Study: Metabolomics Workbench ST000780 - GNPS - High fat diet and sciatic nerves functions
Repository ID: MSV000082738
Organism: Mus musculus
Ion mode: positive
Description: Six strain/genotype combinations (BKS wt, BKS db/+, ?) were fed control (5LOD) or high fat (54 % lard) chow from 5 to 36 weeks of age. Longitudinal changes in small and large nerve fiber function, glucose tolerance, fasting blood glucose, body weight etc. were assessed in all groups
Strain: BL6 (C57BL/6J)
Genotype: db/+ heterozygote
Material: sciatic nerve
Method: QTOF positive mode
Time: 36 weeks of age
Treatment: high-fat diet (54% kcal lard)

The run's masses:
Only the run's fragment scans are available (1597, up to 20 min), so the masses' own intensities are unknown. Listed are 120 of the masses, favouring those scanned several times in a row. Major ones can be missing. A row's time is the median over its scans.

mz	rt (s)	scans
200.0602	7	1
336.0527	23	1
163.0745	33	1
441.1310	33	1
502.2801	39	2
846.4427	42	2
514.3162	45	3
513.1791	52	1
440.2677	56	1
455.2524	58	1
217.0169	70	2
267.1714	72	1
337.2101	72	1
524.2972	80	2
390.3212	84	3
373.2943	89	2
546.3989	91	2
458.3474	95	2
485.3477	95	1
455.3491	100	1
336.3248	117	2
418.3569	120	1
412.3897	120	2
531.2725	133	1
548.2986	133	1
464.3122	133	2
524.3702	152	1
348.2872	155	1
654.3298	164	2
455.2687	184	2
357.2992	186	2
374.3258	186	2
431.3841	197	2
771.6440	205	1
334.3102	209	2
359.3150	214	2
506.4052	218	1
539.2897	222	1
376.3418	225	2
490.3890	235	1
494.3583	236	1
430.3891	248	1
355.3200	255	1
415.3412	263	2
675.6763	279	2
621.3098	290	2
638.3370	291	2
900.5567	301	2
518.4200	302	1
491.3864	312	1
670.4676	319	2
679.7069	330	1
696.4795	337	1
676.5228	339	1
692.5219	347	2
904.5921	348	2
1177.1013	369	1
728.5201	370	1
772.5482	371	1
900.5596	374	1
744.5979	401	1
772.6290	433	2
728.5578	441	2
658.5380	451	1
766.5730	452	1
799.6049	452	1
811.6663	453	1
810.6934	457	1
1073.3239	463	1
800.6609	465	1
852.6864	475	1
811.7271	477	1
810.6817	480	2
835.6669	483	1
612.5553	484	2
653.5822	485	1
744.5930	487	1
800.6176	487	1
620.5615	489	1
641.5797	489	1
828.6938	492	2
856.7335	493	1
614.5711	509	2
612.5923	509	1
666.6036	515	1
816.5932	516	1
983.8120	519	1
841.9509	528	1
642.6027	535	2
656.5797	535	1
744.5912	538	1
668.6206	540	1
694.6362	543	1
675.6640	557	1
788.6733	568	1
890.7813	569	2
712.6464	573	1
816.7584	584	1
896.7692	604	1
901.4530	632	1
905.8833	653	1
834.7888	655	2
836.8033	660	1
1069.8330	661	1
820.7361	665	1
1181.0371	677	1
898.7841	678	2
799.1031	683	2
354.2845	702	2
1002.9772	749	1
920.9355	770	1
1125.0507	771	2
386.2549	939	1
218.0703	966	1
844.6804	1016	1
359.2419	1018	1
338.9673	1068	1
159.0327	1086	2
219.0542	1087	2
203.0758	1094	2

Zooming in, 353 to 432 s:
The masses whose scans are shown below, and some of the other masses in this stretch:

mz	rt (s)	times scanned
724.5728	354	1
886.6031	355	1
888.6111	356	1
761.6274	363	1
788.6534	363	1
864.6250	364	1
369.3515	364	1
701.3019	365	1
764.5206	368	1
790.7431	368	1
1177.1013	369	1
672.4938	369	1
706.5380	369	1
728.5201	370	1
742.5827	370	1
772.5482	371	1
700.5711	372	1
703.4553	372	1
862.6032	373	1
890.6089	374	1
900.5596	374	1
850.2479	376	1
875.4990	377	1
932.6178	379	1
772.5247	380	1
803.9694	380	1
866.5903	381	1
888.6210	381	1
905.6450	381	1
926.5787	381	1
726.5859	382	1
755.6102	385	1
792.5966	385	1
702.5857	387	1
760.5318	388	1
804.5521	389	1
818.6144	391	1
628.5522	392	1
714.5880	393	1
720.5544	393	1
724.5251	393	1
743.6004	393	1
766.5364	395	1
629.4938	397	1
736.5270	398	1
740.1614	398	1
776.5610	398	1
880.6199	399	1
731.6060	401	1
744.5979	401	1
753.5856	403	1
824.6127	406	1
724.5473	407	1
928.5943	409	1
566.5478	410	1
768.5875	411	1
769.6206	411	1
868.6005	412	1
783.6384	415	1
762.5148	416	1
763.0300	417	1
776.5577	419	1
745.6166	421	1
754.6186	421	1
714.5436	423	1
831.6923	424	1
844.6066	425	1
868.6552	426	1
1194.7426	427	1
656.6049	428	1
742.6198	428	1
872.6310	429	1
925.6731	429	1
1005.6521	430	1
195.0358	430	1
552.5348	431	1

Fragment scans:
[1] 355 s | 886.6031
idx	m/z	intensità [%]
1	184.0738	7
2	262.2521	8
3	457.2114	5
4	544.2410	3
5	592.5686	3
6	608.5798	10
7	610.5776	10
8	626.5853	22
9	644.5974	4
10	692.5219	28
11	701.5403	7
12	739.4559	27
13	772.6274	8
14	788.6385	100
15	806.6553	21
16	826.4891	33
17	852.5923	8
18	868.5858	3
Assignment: Probably SHexCer 40:1;O2, C46H89NO11S, as [M+Na]+. This scan alone may not settle the call.
Peak formulas, by exact mass:
457.2114 C19H37O10S+
608.5798 C39H78NOS+
610.5776 C38H76NO4+
626.5853 C40H77NNaO2+
788.6385 C46H87NNaO7+

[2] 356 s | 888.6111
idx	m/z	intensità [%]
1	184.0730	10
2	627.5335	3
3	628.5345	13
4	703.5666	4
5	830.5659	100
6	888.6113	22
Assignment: Ion formula probably C46H89NNaO11S+. The selected precursor is its M+2 isotope peak.

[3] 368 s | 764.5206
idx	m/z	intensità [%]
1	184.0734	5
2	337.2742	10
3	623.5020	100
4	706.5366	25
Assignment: The ion is C43H75NO8P+.

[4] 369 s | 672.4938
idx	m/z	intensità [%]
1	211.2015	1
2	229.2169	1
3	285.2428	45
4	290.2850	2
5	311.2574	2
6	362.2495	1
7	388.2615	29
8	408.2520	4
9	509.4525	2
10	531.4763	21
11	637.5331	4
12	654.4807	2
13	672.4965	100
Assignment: Tentatively the lipid PE O-32:3 (C37H70NO7P, [M+H]+).
Peak formulas, by exact mass:
285.2428 C17H33O3+
290.2850 C20H36N+
388.2615 C20H39NO4P+
408.2520 C19H39NO6P+
531.4763 C35H63O3+
672.4965 C37H71NO7P+ (precursor)

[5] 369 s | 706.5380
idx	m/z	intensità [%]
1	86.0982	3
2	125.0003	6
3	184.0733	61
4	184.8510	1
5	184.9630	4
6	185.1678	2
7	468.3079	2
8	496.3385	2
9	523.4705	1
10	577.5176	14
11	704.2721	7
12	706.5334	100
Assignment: Fragments are those of a phosphatidylcholine. Mass fits PC 30:0, C38H76NO8P, as [M+H]+.
Peak formulas, by exact mass:
125.0003 C2H6O4P+
184.0733 C5H15NO4P+
577.5176 C37H69O4+
706.5334 C38H77NO8P+ (precursor)

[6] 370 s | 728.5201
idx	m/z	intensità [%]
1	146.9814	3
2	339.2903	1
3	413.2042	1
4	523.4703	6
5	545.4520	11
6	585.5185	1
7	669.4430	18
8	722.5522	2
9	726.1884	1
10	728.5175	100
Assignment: Comes out with scan 5, and the two masses fit one molecule, C38H76NO8P, as [M+H]+ there and [M+Na]+ here. So this ion is probably C38H76NNaO8P+.
Peak formulas, by exact mass:
146.9814 C2H5NaO4P+
339.2903 C21H39O3+
728.5175 C38H76NNaO8P+ (precursor)

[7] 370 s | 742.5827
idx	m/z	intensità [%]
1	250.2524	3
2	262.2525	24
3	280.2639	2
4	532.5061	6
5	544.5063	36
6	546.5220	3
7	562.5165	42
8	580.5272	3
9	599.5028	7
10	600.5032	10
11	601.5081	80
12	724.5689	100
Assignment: The ion is C42H80NO9+.

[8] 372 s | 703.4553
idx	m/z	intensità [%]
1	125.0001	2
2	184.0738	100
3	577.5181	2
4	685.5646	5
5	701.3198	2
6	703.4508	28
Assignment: Tentative formulas, best first: C36H69N2O7P2+, score 0.08.

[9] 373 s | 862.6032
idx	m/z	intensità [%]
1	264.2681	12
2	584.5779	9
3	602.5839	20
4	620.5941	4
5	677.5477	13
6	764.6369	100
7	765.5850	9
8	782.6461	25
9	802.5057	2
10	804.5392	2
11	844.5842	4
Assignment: The ion is C46H88NO11S+.

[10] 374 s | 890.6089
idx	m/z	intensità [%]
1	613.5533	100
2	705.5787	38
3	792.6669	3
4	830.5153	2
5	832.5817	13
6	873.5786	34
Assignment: Probably PI O-38:4, C47H85O12P, as [M+NH4]+.
Peak formulas, by exact mass:
613.5533 C41H73O3+
705.5787 C40H82O7P+
832.5817 C45H85O11P+•

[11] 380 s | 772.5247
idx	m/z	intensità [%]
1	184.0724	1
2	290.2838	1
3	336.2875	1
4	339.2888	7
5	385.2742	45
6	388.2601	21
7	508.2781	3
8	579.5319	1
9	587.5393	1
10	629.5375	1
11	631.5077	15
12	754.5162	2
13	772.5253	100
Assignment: Probably PE O-40:9, C45H74NO7P, as [M+H]+.
Peak formulas, by exact mass:
339.2888 C21H39O3+
388.2601 C20H39NO4P+
754.5162 C45H73NO6P+
772.5253 C45H75NO7P+ (precursor)

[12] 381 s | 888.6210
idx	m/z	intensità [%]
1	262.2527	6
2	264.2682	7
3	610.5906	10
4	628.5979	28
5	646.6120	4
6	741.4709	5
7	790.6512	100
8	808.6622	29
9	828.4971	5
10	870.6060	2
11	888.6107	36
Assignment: The ion is C48H90NO11S+.

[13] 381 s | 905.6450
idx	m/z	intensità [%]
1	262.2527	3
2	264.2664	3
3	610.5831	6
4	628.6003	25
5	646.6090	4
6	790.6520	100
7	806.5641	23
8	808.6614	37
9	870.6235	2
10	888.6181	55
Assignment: Tentatively the lipid SHexCer 42:3;O2 (C48H89NO11S, [M+NH4]+).
Peak formulas, by exact mass:
806.5641 C46H80NO8S+

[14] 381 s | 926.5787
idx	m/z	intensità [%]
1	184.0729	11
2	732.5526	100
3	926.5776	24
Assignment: Comes out with scan 13, and the two masses fit one molecule, C48H89NO11S, as [M+NH4]+ there and [M+K]+ here. Tentatively the lipid SHexCer 42:3;O2 (C48H89NO11S, [M+K]+). Another ion of the same compound would help confirm this.

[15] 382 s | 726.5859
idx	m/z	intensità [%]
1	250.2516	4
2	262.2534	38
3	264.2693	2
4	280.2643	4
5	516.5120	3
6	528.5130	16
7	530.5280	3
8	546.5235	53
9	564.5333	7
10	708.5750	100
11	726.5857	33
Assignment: Tentatively the lipid HexCer 36:2;O2 (C42H79NO8, [M+H]+).
Peak formulas, by exact mass:
262.2534 C18H32N+
280.2643 C18H34NO+
528.5130 C36H66NO+
546.5235 C36H68NO2+
564.5333 C36H70NO3+
708.5750 C42H78NO7+
726.5857 C42H80NO8+ (precursor)

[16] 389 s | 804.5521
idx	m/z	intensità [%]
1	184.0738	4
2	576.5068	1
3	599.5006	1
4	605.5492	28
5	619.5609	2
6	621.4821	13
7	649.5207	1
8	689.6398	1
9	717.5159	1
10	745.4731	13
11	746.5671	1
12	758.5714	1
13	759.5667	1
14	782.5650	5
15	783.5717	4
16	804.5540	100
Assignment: The ion is C44H80NNaO8P+. Class: Glycerophospholipids. This scan alone may not settle the call.
Peak formulas, by exact mass:
599.5006 C37H68NaO4+
804.5540 C44H80NNaO8P+ (precursor)

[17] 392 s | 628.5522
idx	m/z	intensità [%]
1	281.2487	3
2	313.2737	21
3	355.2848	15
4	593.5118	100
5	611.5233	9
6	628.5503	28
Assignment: Ion formula probably C37H74NO6+.
Peak formulas, by exact mass:
313.2737 C19H37O3+
355.2848 C21H39O4+
593.5118 C37H69O5+
611.5233 C37H71O6+
628.5503 C37H74NO6+ (precursor)

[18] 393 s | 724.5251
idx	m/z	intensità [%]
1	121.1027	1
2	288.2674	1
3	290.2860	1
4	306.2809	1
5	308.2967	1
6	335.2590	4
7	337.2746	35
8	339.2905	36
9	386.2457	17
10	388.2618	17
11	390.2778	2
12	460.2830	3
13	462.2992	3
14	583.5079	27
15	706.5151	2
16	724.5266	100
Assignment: Tentatively the lipid PE O-36:5 (C41H74NO7P, [M+H]+).
Peak formulas, by exact mass:
335.2590 C21H35O3+
337.2746 C21H37O3+
339.2905 C21H39O3+
386.2457 C20H37NO4P+
388.2618 C20H39NO4P+
460.2830 C23H43NO6P+
462.2992 C23H45NO6P+
583.5079 C39H67O3+
706.5151 C41H73NO6P+
724.5266 C41H75NO7P+ (precursor)

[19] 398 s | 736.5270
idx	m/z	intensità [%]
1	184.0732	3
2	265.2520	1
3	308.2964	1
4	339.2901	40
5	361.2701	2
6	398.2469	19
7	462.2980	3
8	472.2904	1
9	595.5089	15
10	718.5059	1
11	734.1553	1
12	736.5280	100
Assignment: Ion formula probably C42H75NO7P+.
Peak formulas, by exact mass:
184.0732 C5H15NO4P+
339.2901 C21H39O3+
462.2980 C23H45NO6P+
595.5089 C40H67O3+
736.5280 C42H75NO7P+ (precursor)

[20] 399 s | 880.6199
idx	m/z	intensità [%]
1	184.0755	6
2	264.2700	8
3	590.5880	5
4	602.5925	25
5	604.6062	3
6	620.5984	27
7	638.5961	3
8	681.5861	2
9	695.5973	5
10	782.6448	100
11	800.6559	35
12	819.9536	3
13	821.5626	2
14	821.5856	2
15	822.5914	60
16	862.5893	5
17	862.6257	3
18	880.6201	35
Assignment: The ion is C46H90NO12S+.

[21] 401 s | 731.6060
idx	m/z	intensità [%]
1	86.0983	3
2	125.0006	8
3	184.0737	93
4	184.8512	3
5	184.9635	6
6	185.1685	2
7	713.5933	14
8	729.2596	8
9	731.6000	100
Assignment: sphingomyelin; SM 36:1;O2; C41H83N2O6P; [M+H]+. Sum composition; the individual chains are not resolved.
Peak formulas, by exact mass:
125.0006 C2H6O4P+
184.0737 C5H15NO4P+
713.5933 C41H82N2O5P+
731.6000 C41H84N2O6P+ (precursor)

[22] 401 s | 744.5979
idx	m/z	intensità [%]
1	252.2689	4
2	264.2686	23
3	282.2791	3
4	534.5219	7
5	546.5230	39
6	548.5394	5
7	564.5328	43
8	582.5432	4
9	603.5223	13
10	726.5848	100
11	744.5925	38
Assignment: Ion formula probably C42H82NO9+.
Peak formulas, by exact mass:
264.2686 C18H34N+
546.5230 C36H68NO2+
548.5394 C36H70NO2+
564.5328 C36H70NO3+
603.5223 C35H71O7+
744.5925 C42H82NO9+ (precursor)

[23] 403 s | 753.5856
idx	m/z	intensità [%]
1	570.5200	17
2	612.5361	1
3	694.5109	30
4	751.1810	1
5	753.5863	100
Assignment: Appears at about the same time as scan 21, and the two masses fit one molecule, C41H83N2O6P, as [M+H]+ there and [M+Na]+ here. So this ion is probably C41H83N2NaO6P+.

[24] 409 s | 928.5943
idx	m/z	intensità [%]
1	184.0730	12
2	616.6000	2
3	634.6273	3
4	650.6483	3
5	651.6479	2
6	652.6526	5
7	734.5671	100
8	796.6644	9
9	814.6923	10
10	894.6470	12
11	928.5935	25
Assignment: Probably SHexCer 42:2;O2, C48H91NO11S, as [M+K]+. Another ion of the same compound would help confirm this.
Peak formulas, by exact mass:
796.6644 C47H90NO8+
928.5935 C48H91KNO11S+ (precursor)

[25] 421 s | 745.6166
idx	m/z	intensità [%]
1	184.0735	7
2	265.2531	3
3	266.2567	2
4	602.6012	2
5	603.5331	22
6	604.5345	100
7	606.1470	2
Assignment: Tentatively the lipid PE-Cer 40:1;O2 (C42H85N2O6P, [M+H]+).
Peak formulas, by exact mass:
184.0735 C5H15NO4P+

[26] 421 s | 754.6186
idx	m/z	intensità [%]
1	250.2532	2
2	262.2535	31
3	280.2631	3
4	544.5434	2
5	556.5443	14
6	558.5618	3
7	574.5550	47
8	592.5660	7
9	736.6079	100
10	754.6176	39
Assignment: Tentatively the lipid HexCer 38:2;O2 (C44H83NO8, [M+H]+).
Peak formulas, by exact mass:
262.2535 C18H32N+
556.5443 C38H70NO+
574.5550 C38H72NO2+
592.5660 C38H74NO3+
736.6079 C44H82NO7+
754.6176 C44H84NO8+ (precursor)

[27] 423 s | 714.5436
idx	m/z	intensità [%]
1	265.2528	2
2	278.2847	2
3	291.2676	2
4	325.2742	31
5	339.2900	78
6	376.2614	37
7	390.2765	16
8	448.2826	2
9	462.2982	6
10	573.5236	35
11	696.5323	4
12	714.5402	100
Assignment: Ion formula probably C40H77NO7P+.
Peak formulas, by exact mass:
325.2742 C20H37O3+
339.2900 C21H39O3+
376.2614 C19H39NO4P+
390.2765 C20H41NO4P+
462.2982 C23H45NO6P+
573.5236 C38H69O3+
696.5323 C40H75NO6P+
714.5402 C40H77NO7P+ (precursor)

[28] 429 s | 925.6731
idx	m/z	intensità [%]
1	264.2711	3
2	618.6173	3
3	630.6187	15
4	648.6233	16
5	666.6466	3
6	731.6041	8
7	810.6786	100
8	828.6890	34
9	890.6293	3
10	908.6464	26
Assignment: The ion is C48H97N2O12S+.

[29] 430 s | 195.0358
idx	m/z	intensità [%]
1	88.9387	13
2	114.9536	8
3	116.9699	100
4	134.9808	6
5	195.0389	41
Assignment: Reads as inorganic or metal-containing ion.

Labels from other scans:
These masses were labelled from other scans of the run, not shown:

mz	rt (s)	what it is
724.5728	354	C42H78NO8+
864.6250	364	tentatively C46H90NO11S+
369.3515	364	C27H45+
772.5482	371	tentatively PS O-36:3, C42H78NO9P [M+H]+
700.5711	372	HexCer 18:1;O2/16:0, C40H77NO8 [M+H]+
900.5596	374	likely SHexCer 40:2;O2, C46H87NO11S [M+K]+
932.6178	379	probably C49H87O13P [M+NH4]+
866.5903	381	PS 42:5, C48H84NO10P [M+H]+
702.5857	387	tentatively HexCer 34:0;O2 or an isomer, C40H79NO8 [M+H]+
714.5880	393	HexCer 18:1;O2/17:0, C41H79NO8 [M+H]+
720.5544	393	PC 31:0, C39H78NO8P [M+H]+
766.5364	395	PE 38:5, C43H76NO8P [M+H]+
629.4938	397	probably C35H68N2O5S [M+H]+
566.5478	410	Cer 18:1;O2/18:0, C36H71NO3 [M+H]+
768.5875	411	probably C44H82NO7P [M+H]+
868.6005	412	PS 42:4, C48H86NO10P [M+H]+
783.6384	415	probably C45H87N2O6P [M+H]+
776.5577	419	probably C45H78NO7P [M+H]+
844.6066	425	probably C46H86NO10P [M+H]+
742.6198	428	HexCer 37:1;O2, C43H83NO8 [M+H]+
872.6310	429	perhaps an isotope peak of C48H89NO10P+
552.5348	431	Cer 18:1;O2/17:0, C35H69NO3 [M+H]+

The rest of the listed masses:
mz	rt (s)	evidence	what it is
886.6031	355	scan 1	likely SHexCer 40:1;O2, C46H89NO11S [M+Na]+
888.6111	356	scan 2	perhaps an isotope peak of C46H89NNaO11S+
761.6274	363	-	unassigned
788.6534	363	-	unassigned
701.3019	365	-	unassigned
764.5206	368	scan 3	probably C43H75NO8P+
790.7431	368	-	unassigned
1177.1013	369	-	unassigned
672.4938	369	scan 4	tentatively PE O-32:3, C37H70NO7P [M+H]+
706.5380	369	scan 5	PC 30:0, C38H76NO8P [M+H]+
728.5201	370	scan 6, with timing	probably [M+Na]+ of the molecule that gives 706.5380 (PC 30:0)
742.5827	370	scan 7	probably C42H80NO9+
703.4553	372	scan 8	unassigned
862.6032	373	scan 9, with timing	probably [M+H]+ of the molecule that gives 900.5596 (likely SHexCer 40:2;O2)
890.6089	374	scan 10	likely PI O-38:4, C47H85O12P [M+NH4]+
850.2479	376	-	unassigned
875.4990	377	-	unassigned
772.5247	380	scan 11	likely PE O-40:9, C45H74NO7P [M+H]+
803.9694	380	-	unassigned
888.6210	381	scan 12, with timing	probably [M+H]+ of the molecule that gives 905.6450 (tentatively SHexCer 42:3;O2)
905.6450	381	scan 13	tentatively SHexCer 42:3;O2, C48H89NO11S [M+NH4]+
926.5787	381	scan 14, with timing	probably [M+K]+ of the molecule that gives 905.6450 (tentatively SHexCer 42:3;O2)
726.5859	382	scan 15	tentatively HexCer 36:2;O2, C42H79NO8 [M+H]+
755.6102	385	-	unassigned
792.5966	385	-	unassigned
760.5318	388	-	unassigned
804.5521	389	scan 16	probably C44H80NNaO8P+
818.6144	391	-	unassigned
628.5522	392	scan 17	tentatively C37H74NO6+
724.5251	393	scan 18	tentatively PE O-36:5, C41H74NO7P [M+H]+
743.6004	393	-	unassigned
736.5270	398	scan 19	tentatively C42H75NO7P+
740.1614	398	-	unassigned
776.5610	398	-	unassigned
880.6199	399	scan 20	probably C46H90NO12S+
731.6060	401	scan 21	SM 36:1;O2, C41H83N2O6P [M+H]+
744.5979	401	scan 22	tentatively C42H82NO9+
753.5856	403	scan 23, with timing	probably [M+Na]+ of the molecule that gives 731.6060 (SM 36:1;O2)
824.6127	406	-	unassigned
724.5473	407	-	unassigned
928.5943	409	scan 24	likely SHexCer 42:2;O2, C48H91NO11S [M+K]+
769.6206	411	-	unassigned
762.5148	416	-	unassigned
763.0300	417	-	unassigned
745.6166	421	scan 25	tentatively PE-Cer 40:1;O2, C42H85N2O6P [M+H]+
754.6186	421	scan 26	tentatively HexCer 38:2;O2, C44H83NO8 [M+H]+
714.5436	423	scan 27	tentatively C40H77NO7P+
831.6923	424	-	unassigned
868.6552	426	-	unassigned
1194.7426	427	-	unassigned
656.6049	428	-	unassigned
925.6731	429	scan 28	probably C48H97N2O12S+
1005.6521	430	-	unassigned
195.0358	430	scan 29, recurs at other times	probably an inorganic or metal-containing ion (perhaps background, or a peak's tail)

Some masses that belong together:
- At 369 s, 2 masses probably come from one molecule, PC 30:0 (C38H76NO8P): 706.5380 [M+H]+ and 728.5201 [M+Na]+.
- At 374 s, 2 masses probably come from one molecule, likely SHexCer 40:2;O2 (C46H87NO11S): 900.5596 [M+K]+ and 862.6032 [M+H]+.
- At 381 s, 3 masses probably come from one molecule, tentatively SHexCer 42:3;O2 (C48H89NO11S): 905.6450 [M+NH4]+, 888.6210 [M+H]+ and 926.5787 [M+K]+.
- At 401 s, 2 masses probably come from one molecule, SM 36:1;O2 (C41H83N2O6P): 731.6060 [M+H]+ and 753.5856 [M+Na]+.